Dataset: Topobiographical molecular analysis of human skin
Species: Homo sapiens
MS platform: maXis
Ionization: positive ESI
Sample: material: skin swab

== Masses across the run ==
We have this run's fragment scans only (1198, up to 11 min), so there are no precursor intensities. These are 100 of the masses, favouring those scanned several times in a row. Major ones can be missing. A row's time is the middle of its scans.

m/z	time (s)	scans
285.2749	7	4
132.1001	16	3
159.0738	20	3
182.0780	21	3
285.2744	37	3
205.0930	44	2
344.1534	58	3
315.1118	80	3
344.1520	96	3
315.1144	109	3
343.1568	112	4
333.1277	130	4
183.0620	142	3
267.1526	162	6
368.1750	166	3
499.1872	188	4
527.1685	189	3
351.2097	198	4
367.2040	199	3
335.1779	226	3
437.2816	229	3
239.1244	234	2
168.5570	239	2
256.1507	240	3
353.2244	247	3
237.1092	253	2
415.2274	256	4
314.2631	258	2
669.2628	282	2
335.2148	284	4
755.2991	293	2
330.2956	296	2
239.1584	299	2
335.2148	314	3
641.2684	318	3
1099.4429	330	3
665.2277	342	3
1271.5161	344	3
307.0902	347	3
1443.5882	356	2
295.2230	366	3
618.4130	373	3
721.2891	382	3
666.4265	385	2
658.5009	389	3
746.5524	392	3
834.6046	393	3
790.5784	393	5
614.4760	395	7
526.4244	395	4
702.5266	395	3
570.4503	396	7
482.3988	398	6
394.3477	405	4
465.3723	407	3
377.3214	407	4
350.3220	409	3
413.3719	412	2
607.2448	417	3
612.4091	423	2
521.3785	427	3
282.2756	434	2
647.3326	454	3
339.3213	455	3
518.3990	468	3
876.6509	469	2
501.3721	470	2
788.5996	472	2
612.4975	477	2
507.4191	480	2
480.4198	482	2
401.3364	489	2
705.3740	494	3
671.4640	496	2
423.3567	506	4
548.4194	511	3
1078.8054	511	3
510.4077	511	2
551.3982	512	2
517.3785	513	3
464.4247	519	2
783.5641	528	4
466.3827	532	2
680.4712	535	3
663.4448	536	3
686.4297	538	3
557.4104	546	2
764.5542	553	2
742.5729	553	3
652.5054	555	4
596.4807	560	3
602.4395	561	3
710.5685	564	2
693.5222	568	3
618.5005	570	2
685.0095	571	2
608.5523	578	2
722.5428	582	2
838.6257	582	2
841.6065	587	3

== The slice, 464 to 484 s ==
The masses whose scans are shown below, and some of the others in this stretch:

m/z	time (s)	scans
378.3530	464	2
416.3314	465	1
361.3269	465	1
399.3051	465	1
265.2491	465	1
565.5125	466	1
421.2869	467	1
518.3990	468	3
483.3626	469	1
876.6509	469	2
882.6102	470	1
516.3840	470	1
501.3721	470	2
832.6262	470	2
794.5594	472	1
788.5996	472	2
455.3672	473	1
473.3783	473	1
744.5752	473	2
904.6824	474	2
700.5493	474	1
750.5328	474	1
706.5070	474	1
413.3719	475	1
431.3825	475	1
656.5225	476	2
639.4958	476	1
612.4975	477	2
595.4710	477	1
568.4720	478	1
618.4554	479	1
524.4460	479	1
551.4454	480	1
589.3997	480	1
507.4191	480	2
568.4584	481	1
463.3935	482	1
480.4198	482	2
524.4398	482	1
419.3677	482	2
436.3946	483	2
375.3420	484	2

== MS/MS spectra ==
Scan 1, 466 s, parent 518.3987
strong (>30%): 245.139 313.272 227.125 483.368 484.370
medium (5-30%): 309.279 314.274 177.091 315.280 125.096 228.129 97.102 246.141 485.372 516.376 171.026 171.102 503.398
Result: Best ion formula, uncertain: C28H56NO7+.
Fragment ions:
  97.102 C7H13+
  125.096 C8H13O+
  171.102 C9H15O3+
  177.091 C11H13O2+
  227.125 C12H19O4+
  245.139 C12H21O5+
  309.279 C20H37O2+
  313.272 C19H37O3+
  483.368 C28H51O6+ (H2O + NH3 lost)

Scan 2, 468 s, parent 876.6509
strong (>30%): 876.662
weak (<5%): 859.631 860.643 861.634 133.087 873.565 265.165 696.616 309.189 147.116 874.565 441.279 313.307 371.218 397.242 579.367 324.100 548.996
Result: Best ion formula, uncertain: C44H94NO15+. This scan alone may not settle the call.
Fragment ions:
  133.087 C6H13O3+
  147.116 C11H15+
  265.165 C12H25O6+
  309.189 C14H29O7+
  313.307 C20H41O2+
  371.218 C23H31O4+
  397.242 C18H37O9+
  696.616 C42H82NO6+
  859.631 C44H91O15+ (NH3 lost)
  876.662 C44H94NO15+ (precursor)

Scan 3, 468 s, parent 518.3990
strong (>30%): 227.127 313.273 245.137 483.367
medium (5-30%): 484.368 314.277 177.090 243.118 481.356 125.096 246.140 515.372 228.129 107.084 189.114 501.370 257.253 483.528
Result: Best ion formula, uncertain: C28H56NO7+.
Fragment ions:
  107.084 C8H11+
  125.096 C8H13O+
  177.090 C11H13O2+
  227.127 C12H19O4+
  245.137 C12H21O5+
  313.273 C19H37O3+
  483.367 C28H51O6+ (H2O + NH3 lost)
  501.370 C28H53O7+ (NH3 lost)

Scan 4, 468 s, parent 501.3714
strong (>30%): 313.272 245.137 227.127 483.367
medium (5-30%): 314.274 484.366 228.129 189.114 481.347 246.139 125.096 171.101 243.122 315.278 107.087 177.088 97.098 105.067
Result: Best ion formula, uncertain: C28H53O7+.
Fragment ions:
  125.096 C8H13O+
  171.101 C9H15O3+
  177.088 C11H13O2+
  227.127 C12H19O4+
  243.122 C12H19O5+
  245.137 C12H21O5+
  313.272 C19H37O3+
  483.367 C28H51O6+ (H2O lost)

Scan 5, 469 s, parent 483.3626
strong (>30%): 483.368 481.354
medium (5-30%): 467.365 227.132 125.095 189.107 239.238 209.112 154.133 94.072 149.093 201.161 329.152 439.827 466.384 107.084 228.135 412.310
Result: Best ion formula, uncertain: C28H51O6+. May be an in-source fragment.

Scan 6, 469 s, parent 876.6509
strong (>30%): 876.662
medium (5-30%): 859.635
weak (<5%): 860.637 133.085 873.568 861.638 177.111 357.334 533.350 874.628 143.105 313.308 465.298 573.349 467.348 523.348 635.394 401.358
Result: Ion C44H94NO15+, likely [M+NH4]+ of C44H90O15; structure open. This scan alone may not settle the call.
Fragment ions:
  133.085 C6H13O3+
  143.105 C8H15O2+
  177.111 C8H17O4+
  313.308 C20H41O2+
  357.334 C22H45O3+
  401.358 C24H49O4+
  467.348 C31H47O3+
  859.635 C44H91O15+ (NH3 lost)
  876.662 C44H94NO15+ (precursor)
Ranked candidates for C44H90O15 [M+NH4]+:
  CCCCCCCCCCCCCCCCOCCOCCOCCOCCOCCOCCOCCOCCOCCOCCOCCOCCOCCOCCO 0.25
  none of these 0.75

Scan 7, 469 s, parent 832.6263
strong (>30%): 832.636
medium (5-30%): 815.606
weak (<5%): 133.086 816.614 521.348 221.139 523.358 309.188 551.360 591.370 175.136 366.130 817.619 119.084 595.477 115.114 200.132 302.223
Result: [M+NH4]+ of C42H86O14; a weak lead is CCCCCCCCCCCCCCCCOCCOCCOCCOCCOCCOCCOCCOCCOCCOCCOCCOCCOCCO or something close to it. This scan alone may not settle the call.
Fragment ions:
  119.084 C9H11+
  133.086 C6H13O3+
  221.139 C10H21O5+
  309.188 C14H29O7+
  595.477 C32H67O9+
  815.606 C42H87O14+ (NH3 lost)
  832.636 C42H90NO14+ (precursor)

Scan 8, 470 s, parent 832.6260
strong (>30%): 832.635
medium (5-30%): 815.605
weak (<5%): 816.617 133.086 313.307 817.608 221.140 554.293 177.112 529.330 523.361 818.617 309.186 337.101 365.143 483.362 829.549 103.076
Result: [M+NH4]+ of C42H86O14; a weak lead is CCCCCCCCCCCCCCCCOCCOCCOCCOCCOCCOCCOCCOCCOCCOCCOCCOCCOCCO or something close to it. This scan alone may not settle the call.
Fragment ions:
  103.076 C5H11O2+
  133.086 C6H13O3+
  177.112 C8H17O4+
  313.307 C20H41O2+
  365.143 C15H25O10+
  815.605 C42H87O14+ (NH3 lost)
  832.635 C42H90NO14+ (precursor)

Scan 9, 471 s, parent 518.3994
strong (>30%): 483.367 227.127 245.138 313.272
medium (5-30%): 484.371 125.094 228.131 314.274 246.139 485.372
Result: Best ion formula, uncertain: C28H56NO7+.
Fragment ions:
  125.094 C8H13O+
  227.127 C12H19O4+
  245.138 C12H21O5+
  313.272 C19H37O3+
  483.367 C28H51O6+ (H2O + NH3 lost)

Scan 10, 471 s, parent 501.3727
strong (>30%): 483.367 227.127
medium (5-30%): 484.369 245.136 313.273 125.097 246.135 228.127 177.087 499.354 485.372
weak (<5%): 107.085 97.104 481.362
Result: Best ion formula, uncertain: C28H53O7+.
Fragment ions:
  107.085 C8H11+
  125.097 C8H13O+
  227.127 C12H19O4+
  245.136 C12H21O5+
  313.273 C19H37O3+
  483.367 C28H51O6+ (H2O lost)

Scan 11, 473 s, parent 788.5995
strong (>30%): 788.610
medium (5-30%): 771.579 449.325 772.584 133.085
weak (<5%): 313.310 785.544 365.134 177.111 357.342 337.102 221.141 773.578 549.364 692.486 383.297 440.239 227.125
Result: Best ion formula, uncertain: C40H86NO13+. This scan alone may not settle the call.
Fragment ions:
  133.085 C6H13O3+
  177.111 C8H17O4+
  227.125 C12H19O4+
  313.310 C20H41O2+
  383.297 C26H39O2+
  771.579 C40H83O13+ (NH3 lost)
  788.610 C40H86NO13+ (precursor)
Ranked candidates for C40H82O13 [M+NH4]+:
  CCCCCCCCCCCCCCCCOCCOCCOCCOCCOCCOCCOCCOCCOCCOCCOCCOCCO 0.24
  none of these 0.76

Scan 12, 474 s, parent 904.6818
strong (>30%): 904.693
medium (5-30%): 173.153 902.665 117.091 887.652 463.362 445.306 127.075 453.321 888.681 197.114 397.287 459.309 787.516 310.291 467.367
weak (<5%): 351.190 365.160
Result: Best ion formula, uncertain: C46H98NO15+. Another ion of the same compound would help confirm this.
Fragment ions:
  117.091 C6H13O2+
  127.075 C7H11O2+
  173.153 C10H21O2+
  197.114 C11H17O3+
  351.190 C23H27O3+
  397.287 C30H37+
  445.306 C31H41O2+
  453.321 C26H45O6+
  459.309 C28H43O5+
  463.362 C25H51O7+
  904.693 C46H98NO15+ (precursor)

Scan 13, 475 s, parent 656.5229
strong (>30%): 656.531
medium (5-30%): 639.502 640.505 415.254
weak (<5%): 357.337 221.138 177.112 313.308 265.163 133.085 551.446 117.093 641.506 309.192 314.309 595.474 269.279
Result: Ion C34H74NO10+, likely [M+NH4]+ of C34H70O10; structure open.
Fragment ions:
  265.163 C12H25O6+
  313.308 C20H41O2+
  357.337 C22H45O3+
  415.254 C18H39O10+
  551.446 C30H63O8+
  595.474 C32H67O9+ (C2H7NO lost)
  639.502 C34H71O10+ (NH3 lost)
  656.531 C34H74NO10+ (precursor)
Ranked candidates for C34H70O10 [M+NH4]+:
  CCCCCCCCCCCCCCCCOCCOCCOCCOCCOCCOCCOCCOCCOCCO 0.51
  none of these 0.49

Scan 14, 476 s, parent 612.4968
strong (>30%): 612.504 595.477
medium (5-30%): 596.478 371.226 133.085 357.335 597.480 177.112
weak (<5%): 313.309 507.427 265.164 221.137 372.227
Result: [M+NH4]+ of C32H66O9; a weak lead is CCCCCCCCCCCCCCCCOCCOCCOCCOCCOCCOCCOCCOCCO or something close to it.
Fragment ions:
  265.164 C12H25O6+
  313.309 C20H41O2+
  371.226 C16H35O9+
  507.427 C28H59O7+
  595.477 C32H67O9+ (NH3 lost)
  612.504 C32H70NO9+ (precursor)

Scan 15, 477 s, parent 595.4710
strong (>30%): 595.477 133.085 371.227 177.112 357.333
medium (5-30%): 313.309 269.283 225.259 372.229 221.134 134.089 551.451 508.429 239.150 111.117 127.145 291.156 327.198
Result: Appears at about the same time as scan 14, and together they fit one molecule, C32H66O9, as [M+NH4]+ there and [M+H]+ here. So this ion is probably C32H67O9+.
Fragment ions:
  111.117 C8H15+
  127.145 C9H19+
  221.134 C10H21O5+
  239.150 C10H23O6+
  269.283 C18H37O+
  313.309 C20H41O2+
  327.198 C14H31O8+
  357.333 C22H45O3+
  371.227 C16H35O9+
  551.451 C30H63O8+ (C2H4O lost)
  595.477 C32H67O9+ (precursor)
Ranked candidates for C32H66O9 [M+H]+:
  CCCCCCCCCCCCCCCCOCCOCCOCCOCCOCCOCCOCCOCCO 0.27
  none of these 0.73

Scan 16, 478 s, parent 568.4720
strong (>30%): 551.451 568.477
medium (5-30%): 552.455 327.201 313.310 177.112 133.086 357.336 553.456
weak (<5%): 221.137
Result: [M+NH4]+ of C30H62O8; a weak lead is CCCCCCCCCCCCCCCCOCCOCCOCCOCCOCCOCCOCCO or something close to it.
Fragment ions:
  327.201 C14H31O8+
  551.451 C30H63O8+ (NH3 lost)
  568.477 C30H66NO8+ (precursor)

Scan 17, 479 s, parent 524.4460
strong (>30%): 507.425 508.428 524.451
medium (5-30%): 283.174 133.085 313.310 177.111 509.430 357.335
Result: Ion C28H62NO7+, likely [M+NH4]+ of C28H58O7; structure open. This scan alone may not settle the call.
Fragment ions:
  283.174 C12H27O7+
  507.425 C28H59O7+ (NH3 lost)
  524.451 C28H62NO7+ (precursor)
Ranked candidates for C28H58O7 [M+NH4]+:
  CCCCCCCCCCCCCCCCOCCOCCOCCOCCOCCOCCO 0.38
  none of these 0.62

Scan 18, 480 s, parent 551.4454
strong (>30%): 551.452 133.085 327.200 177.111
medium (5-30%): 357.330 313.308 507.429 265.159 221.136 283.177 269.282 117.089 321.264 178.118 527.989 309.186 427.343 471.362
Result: Elutes with scan 16, and the two masses fit one molecule, C30H62O8, as [M+NH4]+ there and [M+H]+ here. That would make the ion C30H63O8+.
Fragment ions:
  117.089 C6H13O2+
  269.282 C18H37O+
  283.177 C12H27O7+
  309.186 C14H29O7+
  313.308 C20H41O2+
  321.264 C17H37O5+
  327.200 C14H31O8+
  357.330 C22H45O3+
  471.362 C27H51O6+
  551.452 C30H63O8+ (precursor)
Ranked candidates for C30H62O8 [M+H]+:
  CCCCCCCCCCCCCCCCOCCOCCOCCOCCOCCOCCOCCO 0.23
  CCCCCCCCC(CCCCCC)COCCOCCOCCOCCOCCOCCOCCO 0.05
  CC(C)(C)OCCCCCCCCCCCCCCOCCOCCOCCOCCOCCOCCO 0.03
  none of these 0.69

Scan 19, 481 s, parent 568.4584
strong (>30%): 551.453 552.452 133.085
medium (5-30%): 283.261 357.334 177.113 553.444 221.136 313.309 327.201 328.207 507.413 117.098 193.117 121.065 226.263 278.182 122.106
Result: Best ion formula, uncertain: C33H62NO6+. This spectrum alone may not be enough to confirm it.
Fragment ions:
  121.065 C8H9O+
  283.261 C18H35O2+
  313.309 C20H41O2+
  328.207 C17H30NO5+
  357.334 C22H45O3+

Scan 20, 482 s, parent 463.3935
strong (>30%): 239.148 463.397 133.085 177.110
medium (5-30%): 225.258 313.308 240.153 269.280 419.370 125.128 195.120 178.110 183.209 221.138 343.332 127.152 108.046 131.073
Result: Best ion formula, uncertain: C26H55O6+. This scan alone may not settle the call.
Fragment ions:
  183.209 C13H27+
  195.120 C8H19O5+
  225.258 C16H33+
  239.148 C10H23O6+
  269.280 C18H37O+
  313.308 C20H41O2+
  343.332 C25H43+
  419.370 C24H51O5+ (C2H4O lost)
  463.397 C26H55O6+ (precursor)
Ranked candidates for C26H54O6 [M+H]+:
  2-[2-[2-[2-(2-hexadecoxyethoxy)ethoxy]ethoxy]ethoxy]ethanol, CCCCCCCCCCCCCCCCOCCOCCOCCOCCOCCO 0.28
  CCCCCCCCC(CCCCCC)COCCOCCOCCOCCOCCO 0.04
  CCCCCCCCCCOCCOCCOCCOCCOCCOCCCCCC 0.04
  CCCCCCCCCCCCCC(CC)OCCOCCOCCOCCOCCO 0.03
  CCCCCCCCOCCOCCOCCOCCOCCOCCCCCCCC 0.03
  none of these 0.58

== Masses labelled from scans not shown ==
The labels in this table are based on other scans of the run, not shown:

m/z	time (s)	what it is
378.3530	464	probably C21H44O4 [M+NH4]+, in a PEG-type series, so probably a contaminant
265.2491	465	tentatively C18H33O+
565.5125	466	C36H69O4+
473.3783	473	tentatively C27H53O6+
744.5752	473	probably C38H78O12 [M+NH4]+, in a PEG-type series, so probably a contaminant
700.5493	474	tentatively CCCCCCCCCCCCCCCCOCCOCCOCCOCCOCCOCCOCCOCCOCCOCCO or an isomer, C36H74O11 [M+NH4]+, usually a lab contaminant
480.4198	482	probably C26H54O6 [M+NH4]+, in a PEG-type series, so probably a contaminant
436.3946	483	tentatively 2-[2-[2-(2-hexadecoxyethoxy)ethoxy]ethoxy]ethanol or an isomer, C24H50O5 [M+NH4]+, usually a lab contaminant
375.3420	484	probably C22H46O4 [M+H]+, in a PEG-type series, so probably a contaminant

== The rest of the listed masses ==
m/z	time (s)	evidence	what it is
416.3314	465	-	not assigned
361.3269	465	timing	probably [M+H]+ of the molecule that gives 378.3530 (C21H44O4), in a PEG-type series, so probably a contaminant
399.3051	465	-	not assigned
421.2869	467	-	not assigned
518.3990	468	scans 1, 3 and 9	tentatively C28H56NO7+
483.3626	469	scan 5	tentatively C28H51O6+
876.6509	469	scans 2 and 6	probably C44H90O15 [M+NH4]+, in a PEG-type series, so probably a contaminant
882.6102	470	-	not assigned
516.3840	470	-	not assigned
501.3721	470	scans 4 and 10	tentatively C28H53O7+
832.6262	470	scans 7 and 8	tentatively CCCCCCCCCCCCCCCCOCCOCCOCCOCCOCCOCCOCCOCCOCCOCCOCCOCCOCCO or an isomer, C42H86O14 [M+NH4]+, usually a lab contaminant
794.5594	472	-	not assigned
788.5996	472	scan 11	tentatively C40H86NO13+, in a PEG-type series, so probably a contaminant
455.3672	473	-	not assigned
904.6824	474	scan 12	tentatively C46H98NO15+
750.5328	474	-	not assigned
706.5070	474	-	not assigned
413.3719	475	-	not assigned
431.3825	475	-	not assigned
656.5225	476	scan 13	probably C34H70O10 [M+NH4]+, in a PEG-type series, so probably a contaminant
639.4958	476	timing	probably [M+H]+ of the molecule that gives 656.5225 (C34H70O10), in a PEG-type series, so probably a contaminant
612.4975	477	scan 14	tentatively CCCCCCCCCCCCCCCCOCCOCCOCCOCCOCCOCCOCCOCCO or an isomer, C32H66O9 [M+NH4]+, usually a lab contaminant
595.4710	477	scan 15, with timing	probably [M+H]+ of the molecule that gives 612.4975 (tentatively CCCCCCCCCCCCCCCCOCCOCCOCCOCCOCCOCCOCCOCCO or an isomer), usually a lab contaminant
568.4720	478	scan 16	tentatively CCCCCCCCCCCCCCCCOCCOCCOCCOCCOCCOCCOCCO or an isomer, C30H62O8 [M+NH4]+, usually a lab contaminant
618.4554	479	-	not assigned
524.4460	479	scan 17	probably C28H58O7 [M+NH4]+, in a PEG-type series, so probably a contaminant
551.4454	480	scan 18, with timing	probably [M+H]+ of the molecule that gives 568.4720 (tentatively CCCCCCCCCCCCCCCCOCCOCCOCCOCCOCCOCCOCCO or an isomer), usually a lab contaminant
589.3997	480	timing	probably [M+K]+ of the molecule that gives 568.4720 (tentatively CCCCCCCCCCCCCCCCOCCOCCOCCOCCOCCOCCOCCO or an isomer), usually a lab contaminant
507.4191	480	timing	probably [M+H]+ of the molecule that gives 524.4460 (C28H58O7), in a PEG-type series, so probably a contaminant
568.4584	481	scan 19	tentatively C33H62NO6+
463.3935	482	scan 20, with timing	probably [M+H]+ of the molecule that gives 480.4198 (C26H54O6), in a PEG-type series, so probably a contaminant
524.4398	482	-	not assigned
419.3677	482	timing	probably [M+H]+ of the molecule that gives 436.3946 (C24H50O5), usually a lab contaminant

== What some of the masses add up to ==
- At 464 s, 2 masses probably come from one molecule, C21H44O4, in a PEG-type series, so probably a contaminant: 378.3530 [M+NH4]+ and 361.3269 [M+H]+.
- At 476 s, 2 masses probably come from one molecule, C34H70O10, in a PEG-type series, so probably a contaminant: 656.5225 [M+NH4]+ and 639.4958 [M+H]+.
- At 477 s, 2 masses probably come from one molecule, tentatively CCCCCCCCCCCCCCCCOCCOCCOCCOCCOCCOCCOCCOCCO or an isomer (C32H66O9), usually a lab contaminant: 612.4975 [M+NH4]+ and 595.4710 [M+H]+.
- At 478 s, 3 masses probably come from one molecule, tentatively CCCCCCCCCCCCCCCCOCCOCCOCCOCCOCCOCCOCCO or an isomer (C30H62O8), usually a lab contaminant: 568.4720 [M+NH4]+, 551.4454 [M+H]+ and 589.3997 [M+K]+.
- At 479 s, 2 masses probably come from one molecule, C28H58O7, in a PEG-type series, so probably a contaminant: 524.4460 [M+NH4]+ and 507.4191 [M+H]+.
- At 482 s, 2 masses probably come from one molecule, C26H54O6, in a PEG-type series, so probably a contaminant: 480.4198 [M+NH4]+ and 463.3935 [M+H]+.
- At 483 s, 2 masses probably come from one molecule, tentatively 2-[2-[2-(2-hexadecoxyethoxy)ethoxy]ethoxy]ethanol or an isomer (C24H50O5), usually a lab contaminant: 436.3946 [M+NH4]+ and 419.3677 [M+H]+.